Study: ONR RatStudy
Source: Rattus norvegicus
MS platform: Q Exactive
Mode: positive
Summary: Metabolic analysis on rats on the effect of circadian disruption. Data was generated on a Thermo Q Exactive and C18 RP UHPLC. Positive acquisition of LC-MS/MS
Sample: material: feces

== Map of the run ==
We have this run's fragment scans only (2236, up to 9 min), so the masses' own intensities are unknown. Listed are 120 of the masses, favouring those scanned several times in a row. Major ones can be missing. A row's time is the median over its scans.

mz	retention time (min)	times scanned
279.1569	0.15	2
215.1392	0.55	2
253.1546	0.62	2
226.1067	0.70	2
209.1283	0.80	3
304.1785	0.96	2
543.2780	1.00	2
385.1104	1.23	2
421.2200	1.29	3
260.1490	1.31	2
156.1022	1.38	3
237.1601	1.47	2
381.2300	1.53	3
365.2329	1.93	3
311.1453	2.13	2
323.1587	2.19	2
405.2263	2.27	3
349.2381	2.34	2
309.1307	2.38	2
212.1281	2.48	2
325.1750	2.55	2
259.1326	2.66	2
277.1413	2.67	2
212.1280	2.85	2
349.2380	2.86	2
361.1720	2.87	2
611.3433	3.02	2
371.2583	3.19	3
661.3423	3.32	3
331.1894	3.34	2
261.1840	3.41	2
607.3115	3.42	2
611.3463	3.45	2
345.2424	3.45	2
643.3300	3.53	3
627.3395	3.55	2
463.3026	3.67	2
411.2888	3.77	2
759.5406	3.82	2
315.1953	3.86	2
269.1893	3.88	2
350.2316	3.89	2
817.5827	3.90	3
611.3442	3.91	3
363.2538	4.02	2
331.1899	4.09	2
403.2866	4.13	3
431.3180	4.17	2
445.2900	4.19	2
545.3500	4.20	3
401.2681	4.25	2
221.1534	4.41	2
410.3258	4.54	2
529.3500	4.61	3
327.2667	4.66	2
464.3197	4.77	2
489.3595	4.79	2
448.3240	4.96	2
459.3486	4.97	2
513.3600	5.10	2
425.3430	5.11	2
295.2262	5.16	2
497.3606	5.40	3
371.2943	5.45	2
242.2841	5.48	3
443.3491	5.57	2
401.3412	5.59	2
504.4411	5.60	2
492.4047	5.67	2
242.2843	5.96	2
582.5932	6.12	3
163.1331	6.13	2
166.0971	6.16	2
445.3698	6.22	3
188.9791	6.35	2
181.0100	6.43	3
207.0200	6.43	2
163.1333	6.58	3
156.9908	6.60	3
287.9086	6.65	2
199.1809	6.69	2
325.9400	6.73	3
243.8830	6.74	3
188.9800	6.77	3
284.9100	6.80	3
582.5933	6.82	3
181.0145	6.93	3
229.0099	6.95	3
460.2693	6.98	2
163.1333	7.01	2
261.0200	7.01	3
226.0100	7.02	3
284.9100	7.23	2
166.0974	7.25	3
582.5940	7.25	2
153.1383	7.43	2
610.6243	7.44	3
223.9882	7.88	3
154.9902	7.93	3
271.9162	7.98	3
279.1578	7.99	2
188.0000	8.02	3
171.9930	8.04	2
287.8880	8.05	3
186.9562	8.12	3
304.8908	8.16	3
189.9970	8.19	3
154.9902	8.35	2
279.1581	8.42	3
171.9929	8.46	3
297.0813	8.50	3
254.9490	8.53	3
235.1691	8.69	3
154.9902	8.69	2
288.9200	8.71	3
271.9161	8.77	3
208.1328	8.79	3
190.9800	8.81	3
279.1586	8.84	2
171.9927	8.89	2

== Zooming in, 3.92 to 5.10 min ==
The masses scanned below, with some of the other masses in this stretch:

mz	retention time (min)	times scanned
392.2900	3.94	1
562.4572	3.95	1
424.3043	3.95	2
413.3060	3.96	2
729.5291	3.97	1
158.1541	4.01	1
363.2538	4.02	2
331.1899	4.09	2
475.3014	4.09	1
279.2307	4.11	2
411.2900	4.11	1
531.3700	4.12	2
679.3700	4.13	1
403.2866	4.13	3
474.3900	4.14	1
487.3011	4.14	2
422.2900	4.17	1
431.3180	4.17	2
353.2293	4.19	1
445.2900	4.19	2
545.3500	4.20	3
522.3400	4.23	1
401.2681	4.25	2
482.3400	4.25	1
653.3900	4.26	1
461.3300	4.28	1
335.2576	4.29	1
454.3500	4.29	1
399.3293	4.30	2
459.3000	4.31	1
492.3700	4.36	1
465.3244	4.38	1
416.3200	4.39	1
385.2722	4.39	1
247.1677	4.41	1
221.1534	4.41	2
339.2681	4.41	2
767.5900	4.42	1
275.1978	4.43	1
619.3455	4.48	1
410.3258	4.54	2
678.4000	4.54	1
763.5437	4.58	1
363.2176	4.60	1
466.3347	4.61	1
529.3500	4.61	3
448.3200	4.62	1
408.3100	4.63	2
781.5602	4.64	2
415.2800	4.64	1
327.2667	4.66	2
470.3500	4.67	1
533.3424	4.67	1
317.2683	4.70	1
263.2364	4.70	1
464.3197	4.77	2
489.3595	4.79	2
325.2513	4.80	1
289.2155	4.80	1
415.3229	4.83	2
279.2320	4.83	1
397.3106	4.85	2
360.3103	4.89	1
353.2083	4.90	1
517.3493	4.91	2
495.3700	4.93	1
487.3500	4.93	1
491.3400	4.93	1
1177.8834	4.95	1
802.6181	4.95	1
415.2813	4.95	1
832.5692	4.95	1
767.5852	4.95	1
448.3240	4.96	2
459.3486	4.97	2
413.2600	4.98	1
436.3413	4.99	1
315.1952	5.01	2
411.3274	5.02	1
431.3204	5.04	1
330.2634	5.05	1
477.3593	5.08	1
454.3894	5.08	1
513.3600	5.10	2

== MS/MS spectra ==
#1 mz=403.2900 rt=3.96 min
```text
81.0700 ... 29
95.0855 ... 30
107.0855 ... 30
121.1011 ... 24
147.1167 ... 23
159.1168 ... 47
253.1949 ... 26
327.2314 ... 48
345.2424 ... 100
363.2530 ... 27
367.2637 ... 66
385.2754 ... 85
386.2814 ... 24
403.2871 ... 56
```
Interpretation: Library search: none. No confident formula. Small ions: 159.1168 C12H15+, 147.1167 C11H15+, 107.0855 C8H11+, 95.0855 C7H11+, 81.0700 C6H9+.

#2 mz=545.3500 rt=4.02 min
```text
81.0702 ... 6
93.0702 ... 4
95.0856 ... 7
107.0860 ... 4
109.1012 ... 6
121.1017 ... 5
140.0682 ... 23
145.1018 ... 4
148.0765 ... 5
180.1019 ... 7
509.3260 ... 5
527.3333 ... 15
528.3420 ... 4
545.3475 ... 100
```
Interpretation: Tentative composition C32H49O7+. This scan alone may not settle the call.
Assigned peaks: 81.0702: C6H9+ | 93.0702: C7H9+ | 95.0856: C7H11+ | 107.0860: C8H11+ | 109.1012: C8H13+ | 145.1018: C11H13+ | 509.3260: C32H45O5+ | 528.3420: C32H48O6+• | 545.3475: precursor

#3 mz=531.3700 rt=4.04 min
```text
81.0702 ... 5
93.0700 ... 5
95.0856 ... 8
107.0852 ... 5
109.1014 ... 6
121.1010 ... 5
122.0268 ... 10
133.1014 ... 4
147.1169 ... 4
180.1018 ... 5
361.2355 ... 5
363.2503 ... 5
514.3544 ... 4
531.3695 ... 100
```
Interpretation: Tentative composition C32H51O6+. This scan alone may not settle the call.
Assigned peaks: 81.0702: C6H9+ | 93.0700: C7H9+ | 95.0856: C7H11+ | 107.0852: C8H11+ | 109.1014: C8H13+ | 133.1014: C10H13+ | 147.1169: C11H15+ | 361.2355: C22H33O4+ | 531.3695: precursor

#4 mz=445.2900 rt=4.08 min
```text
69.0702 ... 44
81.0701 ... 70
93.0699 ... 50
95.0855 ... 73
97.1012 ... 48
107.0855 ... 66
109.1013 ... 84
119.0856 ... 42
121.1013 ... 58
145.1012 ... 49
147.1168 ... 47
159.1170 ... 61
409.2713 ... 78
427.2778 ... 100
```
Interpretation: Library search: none. Candidate ion formulas, none certain: C22H41N2O7+ 0.74. Top candidate: [M+H]+ of C22H40N2O7. If C22H41N2O7+: assigned product ions: 427.2778 C22H39N2O6+, 409.2713 C22H37N2O5+, 159.1170 C12H15+, 147.1168 C11H15+, 145.1012 C11H13+, 119.0856 C9H11+, 109.1013 C8H13+, 107.0855 C8H11+, 97.1012 C7H13+, 95.0855 C7H11+, 93.0699 C7H9+, 81.0701 C6H9+, 69.0702 C5H9+. Losses from the precursor: H2O to 427.2778.

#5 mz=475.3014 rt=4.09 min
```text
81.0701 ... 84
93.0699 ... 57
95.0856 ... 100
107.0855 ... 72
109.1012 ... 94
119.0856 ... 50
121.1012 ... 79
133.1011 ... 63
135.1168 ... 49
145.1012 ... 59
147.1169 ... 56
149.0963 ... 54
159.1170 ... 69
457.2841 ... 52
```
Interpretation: Formula C26H44O6 ([M+Na]+), rings plus double bonds: 5. No structure assigned.
Assigned peaks: 81.0701: C6H9+ | 93.0699: C7H9+ | 95.0856: C7H11+ | 107.0855: C8H11+ | 109.1012: C8H13+ | 119.0856: C9H11+ | 133.1011: C10H13+ | 135.1168: C10H15+ | 145.1012: C11H13+ | 147.1169: C11H15+ | 149.0963: C10H13O+ | 159.1170: C12H15+

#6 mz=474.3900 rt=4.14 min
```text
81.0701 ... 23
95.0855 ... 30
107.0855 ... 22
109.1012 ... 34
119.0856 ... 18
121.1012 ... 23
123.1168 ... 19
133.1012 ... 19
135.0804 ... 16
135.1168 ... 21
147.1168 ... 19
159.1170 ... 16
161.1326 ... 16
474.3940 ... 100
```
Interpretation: C30H52NO3+; most likely C30H48O3 as [M+NH4]+. No structure assigned. Likely class: Prenol lipids.
Assigned peaks: 81.0701: C6H9+ | 95.0855: C7H11+ | 107.0855: C8H11+ | 109.1012: C8H13+ | 119.0856: C9H11+ | 123.1168: C9H15+ | 133.1012: C10H13+ | 135.0804: C9H11O+ | 135.1168: C10H15+ | 147.1168: C11H15+ | 159.1170: C12H15+ | 161.1326: C12H17+ | 474.3940: precursor

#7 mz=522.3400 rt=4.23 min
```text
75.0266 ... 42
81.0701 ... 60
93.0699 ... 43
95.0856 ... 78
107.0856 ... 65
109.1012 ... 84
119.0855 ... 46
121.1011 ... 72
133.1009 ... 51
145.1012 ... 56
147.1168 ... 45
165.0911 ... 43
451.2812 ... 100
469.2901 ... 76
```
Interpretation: Tentative composition C27H49NNaO7+. Another ion of the same compound would help confirm this.
Assigned peaks: 81.0701: C6H9+ | 93.0699: C7H9+ | 95.0856: C7H11+ | 107.0856: C8H11+ | 109.1012: C8H13+ | 119.0855: C9H11+ | 133.1009: C10H13+ | 145.1012: C11H13+ | 147.1168: C11H15+ | 165.0911: C10H13O2+

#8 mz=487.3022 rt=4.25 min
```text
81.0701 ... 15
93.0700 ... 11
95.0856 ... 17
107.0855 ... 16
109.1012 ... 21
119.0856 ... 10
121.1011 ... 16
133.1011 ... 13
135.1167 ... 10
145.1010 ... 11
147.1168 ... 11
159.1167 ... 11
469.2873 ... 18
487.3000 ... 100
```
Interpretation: Tentative composition C27H44NaO6+. This scan alone may not settle the call.
Assigned peaks: 81.0701: C6H9+ | 93.0700: C7H9+ | 95.0856: C7H11+ | 107.0855: C8H11+ | 109.1012: C8H13+ | 119.0856: C9H11+ | 133.1011: C10H13+ | 135.1167: C10H15+ | 145.1010: C11H13+ | 147.1168: C11H15+ | 159.1167: C12H15+ | 487.3000: precursor

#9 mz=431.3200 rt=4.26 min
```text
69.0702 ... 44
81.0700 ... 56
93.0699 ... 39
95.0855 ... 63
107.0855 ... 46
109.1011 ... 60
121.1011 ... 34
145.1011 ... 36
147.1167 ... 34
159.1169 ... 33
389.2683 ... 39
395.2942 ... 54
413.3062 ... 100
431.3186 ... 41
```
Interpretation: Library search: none. Candidate ion formulas, none certain: C24H47O4S+ 0.12. Small ions: 159.1169 C12H15+, 147.1167 C11H15+, 145.1011 C11H13+, 109.1011 C8H13+, 107.0855 C8H11+, 95.0855 C7H11+, 93.0699 C7H9+, 81.0700 C6H9+, 69.0702 C5H9+.

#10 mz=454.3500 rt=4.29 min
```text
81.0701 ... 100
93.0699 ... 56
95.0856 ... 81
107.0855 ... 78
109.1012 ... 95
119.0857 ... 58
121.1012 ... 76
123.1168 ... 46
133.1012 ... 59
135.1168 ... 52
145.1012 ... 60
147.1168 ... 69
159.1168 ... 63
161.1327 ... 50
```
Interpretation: C26H48NO5+; most likely C26H44O5 as [M+NH4]+. No structure assigned.
Assigned peaks: 81.0701: C6H9+ | 93.0699: C7H9+ | 95.0856: C7H11+ | 107.0855: C8H11+ | 109.1012: C8H13+ | 119.0857: C9H11+ | 123.1168: C9H15+ | 133.1012: C10H13+ | 135.1168: C10H15+ | 145.1012: C11H13+ | 147.1168: C11H15+ | 159.1168: C12H15+ | 161.1327: C12H17+

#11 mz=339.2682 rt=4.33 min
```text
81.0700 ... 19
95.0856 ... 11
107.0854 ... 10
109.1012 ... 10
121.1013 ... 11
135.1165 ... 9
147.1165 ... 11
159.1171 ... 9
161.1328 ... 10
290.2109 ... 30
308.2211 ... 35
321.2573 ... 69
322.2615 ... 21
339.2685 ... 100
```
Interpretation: Tentative composition C24H35O+.
Assigned peaks: 81.0700: C6H9+ | 95.0856: C7H11+ | 107.0854: C8H11+ | 109.1012: C8H13+ | 135.1165: C10H15+ | 147.1165: C11H15+ | 159.1171: C12H15+ | 161.1328: C12H17+ | 321.2573: C24H33+ | 339.2685: precursor
Candidates for C24H34O [M+H]+, with the chance of each: CC12CCC3C(CCC4CC(=C5C=CC=C5)CCC43C)C1CCC2O 0.22 | CC(C=CC1=C(C=CC2=C(C)CCCC2(C)C)CCCCC1)=CC=O 0.09 | something else 0.69

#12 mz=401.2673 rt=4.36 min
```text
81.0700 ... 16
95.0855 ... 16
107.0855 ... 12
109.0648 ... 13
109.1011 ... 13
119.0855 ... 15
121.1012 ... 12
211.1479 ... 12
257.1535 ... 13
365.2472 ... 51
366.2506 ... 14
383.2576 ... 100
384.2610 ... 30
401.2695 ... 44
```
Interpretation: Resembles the [M+H-H2O]+ spectrum of a known compound (CC(CCC(=O)O)C1CCC2C3CC(=O)C4CC(O)CCC4(C)C3CCC12C, m/z 373.2737); the precursor differs by +CO. Ion formula C25H37O4+. The scaffold is a hypothesis.
Assigned peaks: 95.0855: C7H11+ | 107.0855: C8H11+ | 109.1011: C8H13+ | 119.0855: C9H11+ | 211.1479: C16H19+ | 257.1535: C17H21O2+ | 365.2472: C25H33O2+ | 383.2576: C25H35O3+ | 401.2695: precursor

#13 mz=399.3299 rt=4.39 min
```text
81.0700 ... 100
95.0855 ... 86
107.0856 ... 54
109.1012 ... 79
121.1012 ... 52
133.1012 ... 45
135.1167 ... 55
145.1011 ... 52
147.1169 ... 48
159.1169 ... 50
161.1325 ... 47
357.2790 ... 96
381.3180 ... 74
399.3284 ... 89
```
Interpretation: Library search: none. No confident formula. Losses from the precursor: H2O to 381.3180. Small ions: 161.1325 C12H17+, 159.1169 C12H15+, 147.1169 C11H15+, 145.1011 C11H13+, 135.1167 C10H15+, 133.1012 C10H13+, 109.1012 C8H13+, 107.0856 C8H11+, 95.0855 C7H11+, 81.0700 C6H9+.

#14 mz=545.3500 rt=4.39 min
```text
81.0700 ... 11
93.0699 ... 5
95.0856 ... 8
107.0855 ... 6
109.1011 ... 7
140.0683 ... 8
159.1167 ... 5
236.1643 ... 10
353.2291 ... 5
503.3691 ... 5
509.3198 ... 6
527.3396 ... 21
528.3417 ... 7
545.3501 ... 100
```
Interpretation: Tentative composition C32H49O7+. This scan alone may not settle the call.
Assigned peaks: 81.0700: C6H9+ | 93.0699: C7H9+ | 95.0856: C7H11+ | 107.0855: C8H11+ | 109.1011: C8H13+ | 159.1167: C12H15+ | 527.3396: C32H47O6+ | 545.3501: precursor

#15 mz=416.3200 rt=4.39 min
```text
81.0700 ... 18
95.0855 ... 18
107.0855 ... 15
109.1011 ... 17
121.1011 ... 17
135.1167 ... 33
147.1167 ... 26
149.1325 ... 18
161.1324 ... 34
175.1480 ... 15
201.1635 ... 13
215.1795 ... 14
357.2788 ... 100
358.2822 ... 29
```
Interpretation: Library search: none. No confident formula. Small ions: 161.1324 C12H17+, 149.1325 C11H17+, 147.1167 C11H15+, 135.1167 C10H15+, 109.1011 C8H13+, 107.0855 C8H11+, 95.0855 C7H11+, 81.0700 C6H9+.

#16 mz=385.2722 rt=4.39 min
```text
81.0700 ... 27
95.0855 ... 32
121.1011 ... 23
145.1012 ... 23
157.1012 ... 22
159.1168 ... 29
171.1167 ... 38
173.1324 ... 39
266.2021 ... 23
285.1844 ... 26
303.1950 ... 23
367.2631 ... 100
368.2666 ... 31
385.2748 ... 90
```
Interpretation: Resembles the [M+H-2H2O]+ spectrum of 1beta,3alpha,7alpha-Trihydroxy-5beta-cholan-24-oic Acid (CC(CCC(=O)O)C1CCC2C3C(O)CC4CC(O)CC(O)C4(C)C3CCC12C, m/z 373.2737); the precursor differs by +C. That gives C25H37O3+. The link is tentative.
Assigned peaks: 95.0855: C7H11+ | 145.1012: C11H13+ | 157.1012: C12H13+ | 159.1168: C12H15+ | 171.1167: C13H15+ | 173.1324: C13H17+ | 266.2021: C20H26+• | 285.1844: C19H25O2+ | 367.2631: C25H35O2+ | 385.2748: precursor

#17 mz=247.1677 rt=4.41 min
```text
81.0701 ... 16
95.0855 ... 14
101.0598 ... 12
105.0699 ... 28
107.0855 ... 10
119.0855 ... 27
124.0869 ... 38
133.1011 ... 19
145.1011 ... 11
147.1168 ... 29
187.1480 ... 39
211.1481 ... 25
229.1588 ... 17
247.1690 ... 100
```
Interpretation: Composition C16H23O2+; not identified further.
Assigned peaks: 81.0701: C6H9+ | 95.0855: C7H11+ | 101.0598: C5H9O2+ | 105.0699: C8H9+ | 107.0855: C8H11+ | 119.0855: C9H11+ | 133.1011: C10H13+ | 145.1011: C11H13+ | 147.1168: C11H15+ | 187.1480: C14H19+ | 211.1481: C16H19+ | 229.1588: C16H21O+ | 247.1690: precursor

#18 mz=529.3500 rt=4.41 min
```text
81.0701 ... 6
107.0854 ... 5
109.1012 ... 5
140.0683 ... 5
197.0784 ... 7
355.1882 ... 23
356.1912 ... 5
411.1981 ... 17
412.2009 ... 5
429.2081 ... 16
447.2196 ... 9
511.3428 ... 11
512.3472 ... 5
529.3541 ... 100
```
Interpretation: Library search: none. No confident formula. Small ions: 109.1012 C8H13+, 107.0854 C8H11+, 81.0701 C6H9+.

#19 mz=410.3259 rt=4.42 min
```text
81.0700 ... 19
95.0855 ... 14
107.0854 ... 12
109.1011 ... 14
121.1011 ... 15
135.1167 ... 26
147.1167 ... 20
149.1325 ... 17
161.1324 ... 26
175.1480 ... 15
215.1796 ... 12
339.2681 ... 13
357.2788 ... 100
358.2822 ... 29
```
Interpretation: [M+NH4]+ of C24H40O4; probably Deoxycholic acid, CC(CCC(=O)O)C1CCC2C3CCC4CC(O)CCC4(C)C3CC(O)C12C or a near isomer. Likely class: Steroids and steroid derivatives.
Assigned peaks: 81.0700: C6H9+ | 95.0855: C7H11+ | 107.0854: C8H11+ | 109.1011: C8H13+ | 135.1167: C10H15+ | 147.1167: C11H15+ | 149.1325: C11H17+ | 161.1324: C12H17+ | 175.1480: C13H19+ | 215.1796: C16H23+ | 339.2681: C24H35O+ | 357.2788: C24H37O2+
Candidates for C24H40O4 [M+NH4]+, with the chance of each: Deoxycholic acid, CC(CCC(=O)O)C1CCC2C3CCC4CC(O)CCC4(C)C3CC(O)C12C 0.41 | Hyodeoxycholic acid, CC(CCC(=O)O)C1CCC2C3CC(O)C4CC(O)CCC4(C)C3CCC12C 0.08 | ChenoDeoxyCholic acid, CC(CCC(=O)O)C1CCC2C3C(O)CC4CC(O)CCC4(C)C3CCC12C 0.08 | CC(CCC(=O)O)C1CCC2C3CCC4CC(O)CCC4(C)C3C(O)CC12C 0.04 | 11beta,12beta-Dihydroxy-5beta-cholan-24-oic Acid, CC(CCC(=O)O)C1CCC2C3CCC4CCCCC4(C)C3C(O)C(O)C12C 0.04 | something else 0.35

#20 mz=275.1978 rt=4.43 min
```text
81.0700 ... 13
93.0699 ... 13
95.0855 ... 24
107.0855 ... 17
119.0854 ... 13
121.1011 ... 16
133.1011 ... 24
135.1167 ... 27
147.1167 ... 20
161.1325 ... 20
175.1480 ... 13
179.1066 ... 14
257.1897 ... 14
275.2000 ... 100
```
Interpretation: The ion is best explained as C16H28NaO2+.
Assigned peaks: 81.0700: C6H9+ | 93.0699: C7H9+ | 95.0855: C7H11+ | 107.0855: C8H11+ | 119.0854: C9H11+ | 133.1011: C10H13+ | 135.1167: C10H15+ | 147.1167: C11H15+ | 161.1325: C12H17+ | 175.1480: C13H19+ | 275.2000: precursor

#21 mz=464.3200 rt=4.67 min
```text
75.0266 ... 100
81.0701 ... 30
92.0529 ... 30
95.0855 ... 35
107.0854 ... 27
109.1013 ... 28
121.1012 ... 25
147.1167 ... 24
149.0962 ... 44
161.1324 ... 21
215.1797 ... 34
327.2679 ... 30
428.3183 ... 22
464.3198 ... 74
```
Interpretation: C27H46NO3S+; most likely C27H45NO3S as [M+H]+. No structure assigned.
Assigned peaks: 75.0266: C3H7S+ | 81.0701: C6H9+ | 92.0529: C3H10NS+ | 95.0855: C7H11+ | 107.0854: C8H11+ | 109.1013: C8H13+ | 147.1167: C11H15+ | 149.0962: C10H13O+ | 161.1324: C12H17+ | 215.1797: C16H23+ | 327.2679: C23H35O+ | 464.3198: precursor
Candidates for C27H45NO3S [M+H]+, with the chance of each: CSCCNC(=O)CCC(C)C1CCC2C3CCC4CC(O)CCC4(C)C3CC(=O)C12C (in silico) 0.22 | something else 0.78

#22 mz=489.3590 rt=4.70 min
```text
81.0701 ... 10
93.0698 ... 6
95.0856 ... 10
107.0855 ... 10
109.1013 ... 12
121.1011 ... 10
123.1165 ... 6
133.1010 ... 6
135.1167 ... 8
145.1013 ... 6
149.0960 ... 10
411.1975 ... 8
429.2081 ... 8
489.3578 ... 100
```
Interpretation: Composition C30H49O5+; not identified further.
Assigned peaks: 81.0701: C6H9+ | 93.0698: C7H9+ | 95.0856: C7H11+ | 107.0855: C8H11+ | 109.1013: C8H13+ | 123.1165: C9H15+ | 133.1010: C10H13+ | 135.1167: C10H15+ | 145.1013: C11H13+ | 149.0960: C10H13O+ | 489.3578: precursor

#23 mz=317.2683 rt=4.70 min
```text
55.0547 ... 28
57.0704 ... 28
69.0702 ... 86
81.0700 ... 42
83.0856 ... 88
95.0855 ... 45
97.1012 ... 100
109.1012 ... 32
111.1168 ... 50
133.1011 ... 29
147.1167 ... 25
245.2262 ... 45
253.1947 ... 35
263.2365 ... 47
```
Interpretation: C18H37O4+; most likely C18H36O4 as [M+H]+. No structure assigned.
Assigned peaks: 55.0547: C4H7+ | 57.0704: C4H9+ | 69.0702: C5H9+ | 81.0700: C6H9+ | 83.0856: C6H11+ | 95.0855: C7H11+ | 97.1012: C7H13+ | 109.1012: C8H13+ | 111.1168: C8H15+ | 133.1011: C10H13+ | 147.1167: C11H15+ | 245.2262: C18H29+ | 263.2365: C18H31O+

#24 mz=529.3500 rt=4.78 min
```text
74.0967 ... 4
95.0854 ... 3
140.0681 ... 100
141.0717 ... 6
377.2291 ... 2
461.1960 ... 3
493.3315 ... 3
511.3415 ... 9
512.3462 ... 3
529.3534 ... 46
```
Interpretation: C30H50NaO6+; most likely C30H50O6 as [M+Na]+. No structure assigned. Much of the strong signal is not assigned to this ion.

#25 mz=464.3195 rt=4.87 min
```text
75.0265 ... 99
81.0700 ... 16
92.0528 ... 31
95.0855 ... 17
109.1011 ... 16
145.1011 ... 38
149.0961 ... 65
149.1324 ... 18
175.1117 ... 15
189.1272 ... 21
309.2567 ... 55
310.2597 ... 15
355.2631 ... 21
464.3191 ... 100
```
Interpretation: C27H46NO3S+; most likely C27H45NO3S as [M+H]+. No structure assigned.
Assigned peaks: 75.0265: C3H7S+ | 81.0700: C6H9+ | 92.0528: C3H10NS+ | 95.0855: C7H11+ | 109.1011: C8H13+ | 145.1011: C11H13+ | 149.0961: C10H13O+ | 149.1324: C11H17+ | 175.1117: C12H15O+ | 189.1272: C13H17O+ | 309.2567: C23H33+ | 355.2631: C24H35O2+ | 464.3191: precursor
Candidates for C27H45NO3S [M+H]+, with the chance of each: CSCCNC(=O)CCC(C)C1CCC2C3CCC4CC(O)CCC4(C)C3CC(=O)C12C (in silico) 0.22 | something else 0.78

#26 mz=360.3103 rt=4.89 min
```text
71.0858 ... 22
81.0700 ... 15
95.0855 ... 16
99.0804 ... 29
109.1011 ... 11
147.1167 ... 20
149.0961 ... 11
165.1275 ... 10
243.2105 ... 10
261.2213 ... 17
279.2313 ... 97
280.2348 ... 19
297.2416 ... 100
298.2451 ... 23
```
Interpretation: C20H42NO4+; most likely C20H38O4 as [M+NH4]+. No structure assigned. Likely class: Fatty Acyls.
Assigned peaks: 71.0858: C5H11+ | 81.0700: C6H9+ | 95.0855: C7H11+ | 99.0804: C6H11O+ | 109.1011: C8H13+ | 147.1167: C11H15+ | 149.0961: C10H13O+ | 165.1275: C11H17O+ | 243.2105: C18H27+ | 261.2213: C18H29O+ | 279.2313: C18H31O2+ | 297.2416: C18H33O3+

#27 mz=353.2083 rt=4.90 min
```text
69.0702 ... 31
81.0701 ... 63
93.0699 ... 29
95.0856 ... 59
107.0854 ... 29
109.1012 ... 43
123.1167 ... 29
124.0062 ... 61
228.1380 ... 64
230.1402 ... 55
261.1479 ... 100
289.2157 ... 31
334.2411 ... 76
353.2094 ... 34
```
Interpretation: Tentative composition C21H30NaO3+.
Assigned peaks: 69.0702: C5H9+ | 81.0701: C6H9+ | 93.0699: C7H9+ | 95.0856: C7H11+ | 107.0854: C8H11+ | 109.1012: C8H13+ | 123.1167: C9H15+ | 261.1479: C16H21O3+ | 289.2157: C19H29O2+ | 353.2094: precursor
Candidates for C21H30O3 [M+Na]+, with the chance of each: 11-Hydroxy-THC, CCCCCc1cc(O)c2c(c1)OC(C)(C)C1CCC(CO)=CC21 0.23 | something else 0.77

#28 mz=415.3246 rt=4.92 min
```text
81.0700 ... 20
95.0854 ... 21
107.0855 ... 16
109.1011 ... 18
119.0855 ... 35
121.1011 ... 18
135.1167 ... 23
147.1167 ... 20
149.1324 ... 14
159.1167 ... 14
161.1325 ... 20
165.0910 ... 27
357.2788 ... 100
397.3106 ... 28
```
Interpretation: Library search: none. No confident formula. Small ions: 161.1325 C12H17+, 159.1167 C12H15+, 149.1324 C11H17+, 147.1167 C11H15+, 135.1167 C10H15+, 119.0855 C9H11+, 109.1011 C8H13+, 107.0855 C8H11+, 95.0854 C7H11+, 81.0700 C6H9+.

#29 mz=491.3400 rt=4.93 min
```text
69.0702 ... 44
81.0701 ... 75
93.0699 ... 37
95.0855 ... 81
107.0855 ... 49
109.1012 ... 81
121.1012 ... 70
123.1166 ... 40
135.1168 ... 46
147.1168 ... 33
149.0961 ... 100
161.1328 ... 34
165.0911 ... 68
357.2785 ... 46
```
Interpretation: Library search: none. Candidate ion formulas, none certain: C26H51O6S+ 0.21. Small ions: 161.1328 C12H17+, 147.1168 C11H15+, 135.1168 C10H15+, 123.1166 C9H15+, 109.1012 C8H13+, 107.0855 C8H11+, 95.0855 C7H11+, 93.0699 C7H9+, 81.0701 C6H9+, 69.0702 C5H9+.

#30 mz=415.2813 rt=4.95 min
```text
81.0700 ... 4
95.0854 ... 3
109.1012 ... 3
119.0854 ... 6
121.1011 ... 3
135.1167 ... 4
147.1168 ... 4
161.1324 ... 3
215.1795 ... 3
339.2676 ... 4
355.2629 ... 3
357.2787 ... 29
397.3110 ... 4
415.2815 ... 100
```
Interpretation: [M+Na]+ of C24H40O4; probably ChenoDeoxyCholic acid, CC(CCC(=O)O)C1CCC2C3C(O)CC4CC(O)CCC4(C)C3CCC12C or a near isomer. Likely class: Steroids and steroid derivatives.
Assigned peaks: 81.0700: C6H9+ | 95.0854: C7H11+ | 109.1012: C8H13+ | 119.0854: C9H11+ | 135.1167: C10H15+ | 147.1168: C11H15+ | 161.1324: C12H17+ | 215.1795: C16H23+ | 357.2787: C24H37O2+ | 415.2815: precursor

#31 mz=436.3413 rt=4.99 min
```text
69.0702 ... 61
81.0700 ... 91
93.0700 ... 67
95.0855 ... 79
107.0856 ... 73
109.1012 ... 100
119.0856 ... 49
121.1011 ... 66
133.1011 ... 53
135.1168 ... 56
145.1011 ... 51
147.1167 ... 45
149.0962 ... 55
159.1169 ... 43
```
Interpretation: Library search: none. Candidate ion formulas, none certain: C26H46NO4+ 0.83. Top candidate: [M+H]+ of C26H45NO4. If C26H46NO4+: assigned ions: 159.1169 C12H15+, 149.0962 C10H13O+, 147.1167 C11H15+, 145.1011 C11H13+, 135.1168 C10H15+, 133.1011 C10H13+, 119.0856 C9H11+, 109.1012 C8H13+, 107.0856 C8H11+, 95.0855 C7H11+, 93.0700 C7H9+, 81.0700 C6H9+, 69.0702 C5H9+.

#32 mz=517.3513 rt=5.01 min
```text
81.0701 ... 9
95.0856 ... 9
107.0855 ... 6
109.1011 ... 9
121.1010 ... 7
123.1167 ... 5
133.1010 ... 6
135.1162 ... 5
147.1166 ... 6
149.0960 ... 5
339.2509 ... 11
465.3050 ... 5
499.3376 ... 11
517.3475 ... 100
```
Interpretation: C29H50NaO6+; most likely C29H50O6 as [M+Na]+. No structure assigned.
Assigned peaks: 81.0701: C6H9+ | 95.0856: C7H11+ | 107.0855: C8H11+ | 109.1011: C8H13+ | 123.1167: C9H15+ | 133.1010: C10H13+ | 135.1162: C10H15+ | 147.1166: C11H15+ | 149.0960: C10H13O+ | 499.3376: C29H48NaO5+ | 517.3475: precursor

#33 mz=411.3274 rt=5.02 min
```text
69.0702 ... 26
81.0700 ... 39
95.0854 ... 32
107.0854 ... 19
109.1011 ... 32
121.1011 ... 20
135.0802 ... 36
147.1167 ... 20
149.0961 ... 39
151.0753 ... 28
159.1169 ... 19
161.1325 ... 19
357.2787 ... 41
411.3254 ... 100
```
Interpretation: Composition C28H43O2+; not identified further. Likely class: Steroids and steroid derivatives.
Assigned peaks: 69.0702: C5H9+ | 81.0700: C6H9+ | 95.0854: C7H11+ | 107.0854: C8H11+ | 109.1011: C8H13+ | 135.0802: C9H11O+ | 147.1167: C11H15+ | 149.0961: C10H13O+ | 151.0753: C9H11O2+ | 159.1169: C12H15+ | 161.1325: C12H17+ | 357.2787: C24H37O2+ | 411.3254: precursor

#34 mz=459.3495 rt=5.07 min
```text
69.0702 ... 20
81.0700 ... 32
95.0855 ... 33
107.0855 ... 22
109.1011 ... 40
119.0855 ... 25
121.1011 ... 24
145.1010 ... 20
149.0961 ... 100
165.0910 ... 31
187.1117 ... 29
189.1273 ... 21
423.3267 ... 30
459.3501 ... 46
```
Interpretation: Tentative composition C29H47O4+.
Assigned peaks: 69.0702: C5H9+ | 81.0700: C6H9+ | 95.0855: C7H11+ | 107.0855: C8H11+ | 109.1011: C8H13+ | 119.0855: C9H11+ | 145.1010: C11H13+ | 149.0961: C10H13O+ | 165.0910: C10H13O2+ | 187.1117: C13H15O+ | 189.1273: C13H17O+ | 423.3267: C29H43O2+ | 459.3501: precursor

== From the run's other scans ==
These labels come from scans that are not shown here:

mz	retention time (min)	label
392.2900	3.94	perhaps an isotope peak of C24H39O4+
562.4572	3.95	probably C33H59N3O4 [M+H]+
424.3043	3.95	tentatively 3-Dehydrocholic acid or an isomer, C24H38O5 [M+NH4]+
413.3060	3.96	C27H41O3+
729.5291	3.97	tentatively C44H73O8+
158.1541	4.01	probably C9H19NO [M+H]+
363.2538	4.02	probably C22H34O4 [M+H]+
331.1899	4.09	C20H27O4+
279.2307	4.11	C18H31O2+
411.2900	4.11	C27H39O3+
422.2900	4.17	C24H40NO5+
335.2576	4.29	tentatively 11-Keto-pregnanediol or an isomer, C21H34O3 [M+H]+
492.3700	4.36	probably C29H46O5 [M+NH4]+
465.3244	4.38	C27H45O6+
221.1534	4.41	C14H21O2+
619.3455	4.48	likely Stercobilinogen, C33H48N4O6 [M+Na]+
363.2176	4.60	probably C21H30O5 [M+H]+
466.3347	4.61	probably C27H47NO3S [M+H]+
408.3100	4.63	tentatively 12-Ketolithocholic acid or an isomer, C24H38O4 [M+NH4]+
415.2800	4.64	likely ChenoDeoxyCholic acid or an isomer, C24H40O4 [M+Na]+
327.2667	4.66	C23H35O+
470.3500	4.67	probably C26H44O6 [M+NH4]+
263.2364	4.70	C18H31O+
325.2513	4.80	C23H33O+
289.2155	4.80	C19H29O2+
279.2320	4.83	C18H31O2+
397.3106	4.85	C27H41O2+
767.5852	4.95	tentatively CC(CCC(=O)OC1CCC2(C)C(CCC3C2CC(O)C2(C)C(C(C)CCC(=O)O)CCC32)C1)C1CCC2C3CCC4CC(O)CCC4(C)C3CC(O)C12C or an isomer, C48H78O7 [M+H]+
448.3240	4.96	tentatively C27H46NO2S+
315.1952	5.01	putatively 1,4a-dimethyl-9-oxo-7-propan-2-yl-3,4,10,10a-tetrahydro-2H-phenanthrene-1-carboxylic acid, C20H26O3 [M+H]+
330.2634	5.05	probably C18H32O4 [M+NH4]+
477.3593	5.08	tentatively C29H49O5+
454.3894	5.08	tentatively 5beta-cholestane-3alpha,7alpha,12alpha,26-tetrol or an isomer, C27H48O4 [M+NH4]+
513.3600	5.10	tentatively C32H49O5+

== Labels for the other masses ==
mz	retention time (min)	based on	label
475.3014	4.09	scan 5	probably C26H44O6 [M+Na]+
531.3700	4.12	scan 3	tentatively C32H51O6+
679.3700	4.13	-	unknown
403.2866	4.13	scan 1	unknown
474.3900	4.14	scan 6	probably C30H48O3 [M+NH4]+
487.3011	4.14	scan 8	tentatively C27H44NaO6+
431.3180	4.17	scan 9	unknown
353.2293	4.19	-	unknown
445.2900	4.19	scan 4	unknown
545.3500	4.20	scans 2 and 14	tentatively C32H49O7+
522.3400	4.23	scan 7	tentatively C27H49NNaO7+
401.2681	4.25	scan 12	C25H37O4+
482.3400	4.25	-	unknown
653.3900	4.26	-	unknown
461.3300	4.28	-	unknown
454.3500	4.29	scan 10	probably C26H44O5 [M+NH4]+
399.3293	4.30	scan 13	unknown
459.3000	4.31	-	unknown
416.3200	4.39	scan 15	unknown
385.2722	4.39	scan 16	C25H37O3+
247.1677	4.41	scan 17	C16H23O2+
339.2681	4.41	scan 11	tentatively C24H35O+
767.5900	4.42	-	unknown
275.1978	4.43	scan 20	C16H28NaO2+
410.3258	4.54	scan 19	likely Deoxycholic acid or an isomer, C24H40O4 [M+NH4]+
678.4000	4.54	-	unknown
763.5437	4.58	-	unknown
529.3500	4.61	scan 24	probably C30H50O6 [M+Na]+ (the spectrum may be mixed)
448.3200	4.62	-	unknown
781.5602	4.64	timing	probably [2M+H]+ of the molecule that gives 408.3100 (tentatively 12-Ketolithocholic acid or an isomer)
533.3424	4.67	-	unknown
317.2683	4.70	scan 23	probably C18H36O4 [M+H]+
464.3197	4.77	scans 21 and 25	probably C27H45NO3S [M+H]+
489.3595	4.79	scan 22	C30H49O5+
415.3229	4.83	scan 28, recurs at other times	unknown (perhaps background, or a peak's tail)
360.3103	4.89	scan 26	probably C20H38O4 [M+NH4]+
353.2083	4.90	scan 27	tentatively C21H30NaO3+
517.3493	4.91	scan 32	probably C29H50O6 [M+Na]+
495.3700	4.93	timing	probably [M+H]+ of the molecule that gives 517.3493 (C29H50O6)
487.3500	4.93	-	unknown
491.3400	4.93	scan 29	unknown
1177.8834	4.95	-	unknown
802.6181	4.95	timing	probably [2M+NH4]+ of the molecule that gives 415.2813 (likely ChenoDeoxyCholic acid or an isomer)
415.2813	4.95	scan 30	likely ChenoDeoxyCholic acid or an isomer, C24H40O4 [M+Na]+
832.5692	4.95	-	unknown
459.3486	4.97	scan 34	tentatively C29H47O4+
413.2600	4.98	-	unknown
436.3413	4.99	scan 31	unknown
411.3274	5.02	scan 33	C28H43O2+
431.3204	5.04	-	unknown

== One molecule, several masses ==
- At 4.63 min, 2 masses probably come from one molecule, tentatively 12-Ketolithocholic acid or an isomer (C24H38O4): 408.3100 [M+NH4]+ and 781.5602 [2M+H]+.
- At 4.91 min, 2 masses probably come from one molecule, C29H50O6: 517.3493 [M+Na]+ and 495.3700 [M+H]+.
- At 4.95 min, 2 masses probably come from one molecule, likely ChenoDeoxyCholic acid or an isomer (C24H40O4): 415.2813 [M+Na]+ and 802.6181 [2M+NH4]+.